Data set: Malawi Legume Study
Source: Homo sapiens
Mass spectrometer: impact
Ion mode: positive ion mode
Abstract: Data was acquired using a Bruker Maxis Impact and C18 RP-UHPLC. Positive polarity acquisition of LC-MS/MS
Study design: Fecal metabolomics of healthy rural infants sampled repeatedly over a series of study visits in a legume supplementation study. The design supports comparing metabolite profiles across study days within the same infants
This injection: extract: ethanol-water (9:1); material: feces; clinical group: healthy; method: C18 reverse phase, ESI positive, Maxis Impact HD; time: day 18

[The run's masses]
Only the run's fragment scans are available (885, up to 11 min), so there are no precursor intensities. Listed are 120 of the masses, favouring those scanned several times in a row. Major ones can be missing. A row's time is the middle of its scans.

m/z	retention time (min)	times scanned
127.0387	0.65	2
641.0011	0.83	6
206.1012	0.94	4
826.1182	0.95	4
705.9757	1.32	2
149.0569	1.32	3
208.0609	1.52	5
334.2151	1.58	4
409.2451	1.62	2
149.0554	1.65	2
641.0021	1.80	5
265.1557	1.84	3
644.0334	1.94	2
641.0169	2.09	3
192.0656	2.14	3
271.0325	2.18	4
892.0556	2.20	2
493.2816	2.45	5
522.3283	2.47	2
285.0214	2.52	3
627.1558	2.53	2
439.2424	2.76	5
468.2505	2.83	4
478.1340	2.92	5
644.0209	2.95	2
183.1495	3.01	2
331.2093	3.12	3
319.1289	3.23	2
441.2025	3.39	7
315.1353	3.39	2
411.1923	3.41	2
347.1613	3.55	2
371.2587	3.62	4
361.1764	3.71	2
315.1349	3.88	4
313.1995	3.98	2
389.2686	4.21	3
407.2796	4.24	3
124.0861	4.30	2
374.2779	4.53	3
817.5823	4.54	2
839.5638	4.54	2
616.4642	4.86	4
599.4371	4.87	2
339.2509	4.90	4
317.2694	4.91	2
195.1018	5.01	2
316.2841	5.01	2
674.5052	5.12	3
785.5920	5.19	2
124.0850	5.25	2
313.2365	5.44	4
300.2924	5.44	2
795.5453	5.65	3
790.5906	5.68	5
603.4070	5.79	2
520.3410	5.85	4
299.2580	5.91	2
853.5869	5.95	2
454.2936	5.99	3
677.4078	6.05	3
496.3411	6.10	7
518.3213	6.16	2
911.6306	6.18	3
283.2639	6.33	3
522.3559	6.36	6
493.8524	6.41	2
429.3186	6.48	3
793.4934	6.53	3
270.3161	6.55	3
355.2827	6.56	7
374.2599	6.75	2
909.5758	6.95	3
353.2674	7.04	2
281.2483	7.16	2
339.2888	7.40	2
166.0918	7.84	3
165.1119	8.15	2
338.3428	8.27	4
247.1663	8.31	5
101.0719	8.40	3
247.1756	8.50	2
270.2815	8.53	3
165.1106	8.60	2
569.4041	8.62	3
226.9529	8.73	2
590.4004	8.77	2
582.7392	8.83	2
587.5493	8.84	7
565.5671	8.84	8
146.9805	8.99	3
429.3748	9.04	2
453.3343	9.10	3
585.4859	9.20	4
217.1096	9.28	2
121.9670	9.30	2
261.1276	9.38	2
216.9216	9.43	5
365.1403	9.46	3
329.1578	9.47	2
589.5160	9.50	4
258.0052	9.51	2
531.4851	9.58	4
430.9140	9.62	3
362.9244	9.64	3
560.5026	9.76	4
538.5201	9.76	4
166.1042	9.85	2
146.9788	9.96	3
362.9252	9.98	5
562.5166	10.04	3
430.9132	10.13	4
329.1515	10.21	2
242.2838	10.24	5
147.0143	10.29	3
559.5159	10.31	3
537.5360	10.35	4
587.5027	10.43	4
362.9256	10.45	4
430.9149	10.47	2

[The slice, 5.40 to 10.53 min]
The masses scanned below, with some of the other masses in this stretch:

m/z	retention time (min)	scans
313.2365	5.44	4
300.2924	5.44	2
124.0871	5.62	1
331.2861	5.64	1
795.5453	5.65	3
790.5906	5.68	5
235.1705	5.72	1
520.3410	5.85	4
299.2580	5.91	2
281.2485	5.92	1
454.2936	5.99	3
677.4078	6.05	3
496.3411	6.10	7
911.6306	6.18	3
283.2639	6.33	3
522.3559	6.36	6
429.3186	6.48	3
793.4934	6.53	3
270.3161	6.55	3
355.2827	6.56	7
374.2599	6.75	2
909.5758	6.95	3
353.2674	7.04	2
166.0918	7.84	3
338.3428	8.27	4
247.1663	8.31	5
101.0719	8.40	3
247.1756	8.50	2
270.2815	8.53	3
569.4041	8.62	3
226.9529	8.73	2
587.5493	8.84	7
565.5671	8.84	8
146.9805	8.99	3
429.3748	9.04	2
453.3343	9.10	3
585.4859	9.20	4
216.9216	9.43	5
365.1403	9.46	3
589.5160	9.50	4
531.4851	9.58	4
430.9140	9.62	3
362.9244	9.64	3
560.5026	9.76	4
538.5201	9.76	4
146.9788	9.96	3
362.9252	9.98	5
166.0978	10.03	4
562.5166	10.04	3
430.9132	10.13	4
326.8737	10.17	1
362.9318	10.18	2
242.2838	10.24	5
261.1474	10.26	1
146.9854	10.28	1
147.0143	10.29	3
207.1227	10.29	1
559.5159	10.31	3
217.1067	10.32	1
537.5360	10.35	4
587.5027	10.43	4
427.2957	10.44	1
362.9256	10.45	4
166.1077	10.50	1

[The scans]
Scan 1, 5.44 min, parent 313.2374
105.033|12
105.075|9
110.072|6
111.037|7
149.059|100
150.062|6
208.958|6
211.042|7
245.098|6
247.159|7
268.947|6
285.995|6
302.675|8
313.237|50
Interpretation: Best ion formula, uncertain: C18H33O4+. A better scan would help confirm this.
Assigned peaks:
  313.237: C18H33O4+ precursor
  149.059: C9H9O2+
  105.033: C7H5O+

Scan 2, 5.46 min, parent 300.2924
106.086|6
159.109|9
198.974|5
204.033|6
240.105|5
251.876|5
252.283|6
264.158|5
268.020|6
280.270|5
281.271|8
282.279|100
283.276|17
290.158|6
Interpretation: Ion C18H38NO2+, likely [M+H]+ of C18H37NO2; structure open. A better scan would help confirm this.
Assigned peaks:
  282.279: C18H36NO+ (H2O lost)
  106.086: C4H12NO2+

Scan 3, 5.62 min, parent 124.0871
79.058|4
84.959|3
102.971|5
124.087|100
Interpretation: Best ion formula, uncertain: C6H10N3+. A better scan would help confirm this.

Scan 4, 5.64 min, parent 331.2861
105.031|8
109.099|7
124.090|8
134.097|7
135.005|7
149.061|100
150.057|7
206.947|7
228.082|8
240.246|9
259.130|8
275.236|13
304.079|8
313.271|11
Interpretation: Best ion formula, uncertain: C19H39O4+.

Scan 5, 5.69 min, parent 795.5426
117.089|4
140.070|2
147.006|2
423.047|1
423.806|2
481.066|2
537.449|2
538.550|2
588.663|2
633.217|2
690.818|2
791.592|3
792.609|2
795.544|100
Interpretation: Best ion formula, uncertain: C39H80NaO14+. Another ion of the same compound would help confirm this.

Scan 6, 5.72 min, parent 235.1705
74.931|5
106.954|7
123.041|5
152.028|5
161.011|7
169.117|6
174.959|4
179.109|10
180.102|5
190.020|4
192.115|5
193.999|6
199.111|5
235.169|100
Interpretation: Best ion formula, uncertain: C15H23O2+. A better scan would help confirm this.

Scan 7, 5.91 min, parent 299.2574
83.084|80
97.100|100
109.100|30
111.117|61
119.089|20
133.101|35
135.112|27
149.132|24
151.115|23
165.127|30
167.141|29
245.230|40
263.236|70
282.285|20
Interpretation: The ion is C18H35O3+. A better scan would help confirm this.

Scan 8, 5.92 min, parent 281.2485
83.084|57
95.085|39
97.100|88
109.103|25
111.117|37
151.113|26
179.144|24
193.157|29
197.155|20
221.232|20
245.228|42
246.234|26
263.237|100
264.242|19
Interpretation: Ion C18H33O2+, likely [M+H]+ of C18H32O2; structure open. Likely class: Fatty Acyls.
Assigned peaks:
  263.237: C18H31O+ (H2O lost)
  245.228: C18H29+ (2 H2O lost)
  197.155: C12H21O2+ (C6H12 lost)
  179.144: C12H19O+
  151.113: C10H15O+
  111.117: C8H15+
  97.100: C7H13+
  95.085: C7H11+

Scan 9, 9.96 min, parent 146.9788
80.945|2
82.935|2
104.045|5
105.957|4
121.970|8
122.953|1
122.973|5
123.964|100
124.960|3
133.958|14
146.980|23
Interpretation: Reads as inorganic or metal-containing ion.

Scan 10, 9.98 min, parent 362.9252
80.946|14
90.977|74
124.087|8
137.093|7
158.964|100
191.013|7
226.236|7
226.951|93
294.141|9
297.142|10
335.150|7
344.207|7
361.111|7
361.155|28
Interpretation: Reads as salt cluster ion.

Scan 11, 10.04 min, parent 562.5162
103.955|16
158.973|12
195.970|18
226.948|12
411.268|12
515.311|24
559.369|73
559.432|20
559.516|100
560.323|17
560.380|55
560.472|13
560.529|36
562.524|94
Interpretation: Best ion formula, uncertain: C36H68NO3+. A better scan would help confirm this. Much of the strong signal is not assigned to this ion.

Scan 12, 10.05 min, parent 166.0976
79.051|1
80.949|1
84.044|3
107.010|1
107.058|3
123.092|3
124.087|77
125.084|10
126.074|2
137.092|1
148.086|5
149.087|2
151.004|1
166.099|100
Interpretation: Precursor loses C2H2O to 124.087. Candidate ion formulas, none certain: C8H12N3O+, score 0.92. Top candidate: [M+H]+ of C8H11N3O. If C8H12N3O+: fragments: 124.087 C6H10N3+, 84.044 C4H6NO+. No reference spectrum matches.

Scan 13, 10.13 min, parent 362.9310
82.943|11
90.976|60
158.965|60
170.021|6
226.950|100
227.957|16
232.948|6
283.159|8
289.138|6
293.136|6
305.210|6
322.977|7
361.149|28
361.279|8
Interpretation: Reads as inorganic or metal-containing ion.

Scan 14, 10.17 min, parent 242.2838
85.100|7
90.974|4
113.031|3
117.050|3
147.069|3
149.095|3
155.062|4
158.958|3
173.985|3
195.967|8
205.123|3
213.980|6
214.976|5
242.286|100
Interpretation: Best ion formula, uncertain: C16H36N+.

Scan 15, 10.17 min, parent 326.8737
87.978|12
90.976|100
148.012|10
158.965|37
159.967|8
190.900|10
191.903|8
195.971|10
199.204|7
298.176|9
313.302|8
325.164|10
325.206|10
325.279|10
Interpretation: Probably not a sample metabolite as such: salt cluster ion, C2H4O4Cl2F3Na3K+. A better scan would help confirm this.

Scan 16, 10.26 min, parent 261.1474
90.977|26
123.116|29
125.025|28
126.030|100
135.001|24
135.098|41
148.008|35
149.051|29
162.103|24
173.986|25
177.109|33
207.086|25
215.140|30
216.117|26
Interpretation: Tentatively geranyl acetoacetate, CC(=O)CC(=O)OCC=C(C)CCC=C(C)C (C14H22O3, [M+Na]+).

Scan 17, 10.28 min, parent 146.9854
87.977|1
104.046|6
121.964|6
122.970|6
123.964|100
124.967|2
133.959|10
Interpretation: Reads as inorganic or metal-containing ion.

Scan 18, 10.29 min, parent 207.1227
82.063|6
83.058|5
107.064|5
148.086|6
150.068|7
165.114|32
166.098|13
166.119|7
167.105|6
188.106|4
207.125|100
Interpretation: Formula: undetermined. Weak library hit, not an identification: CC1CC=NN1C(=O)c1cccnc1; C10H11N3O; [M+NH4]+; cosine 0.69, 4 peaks.

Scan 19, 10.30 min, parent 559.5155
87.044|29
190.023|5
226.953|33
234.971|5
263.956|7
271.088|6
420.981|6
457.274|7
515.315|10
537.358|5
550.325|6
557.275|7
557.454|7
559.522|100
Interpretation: Best ion formula, uncertain: C34H68N2NaO2+. Another ion of the same compound would help confirm this.

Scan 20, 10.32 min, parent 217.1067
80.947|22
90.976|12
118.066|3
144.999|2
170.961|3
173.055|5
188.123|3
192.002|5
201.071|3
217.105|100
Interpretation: Low-mass fragments fit 173.055 C6H9N2O4+, 118.066 C8H8N+. Formula: undetermined. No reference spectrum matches.

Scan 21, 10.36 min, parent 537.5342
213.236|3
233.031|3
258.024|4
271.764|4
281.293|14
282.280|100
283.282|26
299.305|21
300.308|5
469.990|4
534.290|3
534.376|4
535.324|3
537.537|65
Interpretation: Tentatively N-[2-(hexadecanoylamino)ethyl]hexadecanamide, CCCCCCCCCCCCCCCC(=O)NCCNC(=O)CCCCCCCCCCCCCCC or a related isomer (C34H68N2O2, [M+H]+). Likely class: Fatty Acyls. A better scan would help confirm this.
Assigned peaks:
  537.537: C34H69N2O2+ precursor
  299.305: C18H39N2O+
  282.280: C18H36NO+
  281.293: C18H37N2+

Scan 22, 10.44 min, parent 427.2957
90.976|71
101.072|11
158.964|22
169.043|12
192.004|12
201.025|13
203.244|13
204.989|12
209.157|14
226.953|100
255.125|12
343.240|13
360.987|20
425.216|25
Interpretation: Low-mass fragments fit 101.072 C4H9N2O+. Formula: undetermined. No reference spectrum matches.

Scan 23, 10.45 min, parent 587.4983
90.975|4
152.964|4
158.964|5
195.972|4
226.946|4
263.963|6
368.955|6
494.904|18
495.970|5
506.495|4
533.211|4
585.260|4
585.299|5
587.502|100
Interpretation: Best ion formula, uncertain: C36H68NaO4+. Another ion of the same compound would help confirm this.

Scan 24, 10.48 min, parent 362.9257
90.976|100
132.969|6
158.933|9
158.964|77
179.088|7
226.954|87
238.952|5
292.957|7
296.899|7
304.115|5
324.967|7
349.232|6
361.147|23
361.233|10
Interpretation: Reads as salt cluster ion.

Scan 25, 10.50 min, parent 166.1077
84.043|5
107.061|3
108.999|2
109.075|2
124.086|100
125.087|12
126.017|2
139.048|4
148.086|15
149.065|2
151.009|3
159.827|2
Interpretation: Formula: undetermined. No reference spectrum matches.

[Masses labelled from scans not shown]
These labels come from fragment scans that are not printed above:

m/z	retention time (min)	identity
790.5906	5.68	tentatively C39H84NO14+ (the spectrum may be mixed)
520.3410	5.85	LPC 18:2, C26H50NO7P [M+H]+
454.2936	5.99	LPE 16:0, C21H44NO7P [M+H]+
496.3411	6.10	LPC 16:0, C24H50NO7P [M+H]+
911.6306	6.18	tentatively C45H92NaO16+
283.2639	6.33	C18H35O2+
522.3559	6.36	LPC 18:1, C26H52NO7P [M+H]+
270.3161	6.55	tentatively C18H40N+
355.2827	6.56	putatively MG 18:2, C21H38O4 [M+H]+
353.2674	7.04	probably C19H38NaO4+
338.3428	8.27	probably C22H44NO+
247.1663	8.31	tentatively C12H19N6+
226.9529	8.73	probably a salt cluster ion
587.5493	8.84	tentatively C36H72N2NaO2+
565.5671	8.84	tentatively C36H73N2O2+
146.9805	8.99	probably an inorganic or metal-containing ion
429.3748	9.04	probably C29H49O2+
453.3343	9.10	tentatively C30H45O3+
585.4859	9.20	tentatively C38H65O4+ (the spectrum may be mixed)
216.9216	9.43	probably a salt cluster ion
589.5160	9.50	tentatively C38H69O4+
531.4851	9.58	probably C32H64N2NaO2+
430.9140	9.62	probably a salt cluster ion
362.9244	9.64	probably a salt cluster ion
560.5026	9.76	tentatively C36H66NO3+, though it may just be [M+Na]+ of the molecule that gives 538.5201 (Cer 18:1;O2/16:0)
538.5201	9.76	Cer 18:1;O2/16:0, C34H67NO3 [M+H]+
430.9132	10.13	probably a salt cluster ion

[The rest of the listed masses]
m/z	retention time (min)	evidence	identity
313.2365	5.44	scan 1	tentatively C18H33O4+
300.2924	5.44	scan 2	probably C18H37NO2 [M+H]+
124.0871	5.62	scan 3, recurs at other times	tentatively C6H10N3+ (perhaps background, or a peak's tail)
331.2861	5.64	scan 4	tentatively C19H39O4+
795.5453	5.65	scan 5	tentatively C39H80NaO14+
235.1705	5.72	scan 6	tentatively C15H23O2+
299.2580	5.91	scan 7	probably C18H35O3+
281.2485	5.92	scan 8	probably C18H32O2 [M+H]+
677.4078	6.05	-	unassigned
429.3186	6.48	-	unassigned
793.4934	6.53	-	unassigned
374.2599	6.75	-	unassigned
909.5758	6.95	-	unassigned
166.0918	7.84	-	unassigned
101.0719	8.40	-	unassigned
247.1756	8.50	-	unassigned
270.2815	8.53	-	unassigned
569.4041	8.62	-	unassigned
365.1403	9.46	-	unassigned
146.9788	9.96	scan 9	probably an inorganic or metal-containing ion
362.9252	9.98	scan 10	probably a salt cluster ion
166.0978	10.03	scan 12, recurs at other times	unassigned (perhaps background, or a peak's tail)
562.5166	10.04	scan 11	tentatively C36H68NO3+ (the spectrum may be mixed)
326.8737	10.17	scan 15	probably a salt cluster ion
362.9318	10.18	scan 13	probably an inorganic or metal-containing ion
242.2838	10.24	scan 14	tentatively C16H36N+
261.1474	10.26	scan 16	tentatively geranyl acetoacetate, C14H22O3 [M+Na]+
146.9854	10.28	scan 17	probably an inorganic or metal-containing ion
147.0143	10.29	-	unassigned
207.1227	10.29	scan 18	unassigned
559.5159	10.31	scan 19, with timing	probably [M+Na]+ of the molecule that gives 537.5360 (tentatively N-[2-(hexadecanoylamino)ethyl]hexadecanamide or an isomer), usually a lab contaminant
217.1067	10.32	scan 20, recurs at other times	unassigned (perhaps background, or a peak's tail)
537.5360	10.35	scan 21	tentatively N-[2-(hexadecanoylamino)ethyl]hexadecanamide or an isomer, C34H68N2O2 [M+H]+, usually a lab contaminant
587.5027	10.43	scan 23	tentatively C36H68NaO4+
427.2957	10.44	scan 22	unassigned
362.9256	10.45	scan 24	probably a salt cluster ion
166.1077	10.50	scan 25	unassigned

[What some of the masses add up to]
- At 10.35 min, 2 masses probably come from one molecule, tentatively N-[2-(hexadecanoylamino)ethyl]hexadecanamide or an isomer (C34H68N2O2), usually a lab contaminant: 537.5360 [M+H]+ and 559.5159 [M+Na]+.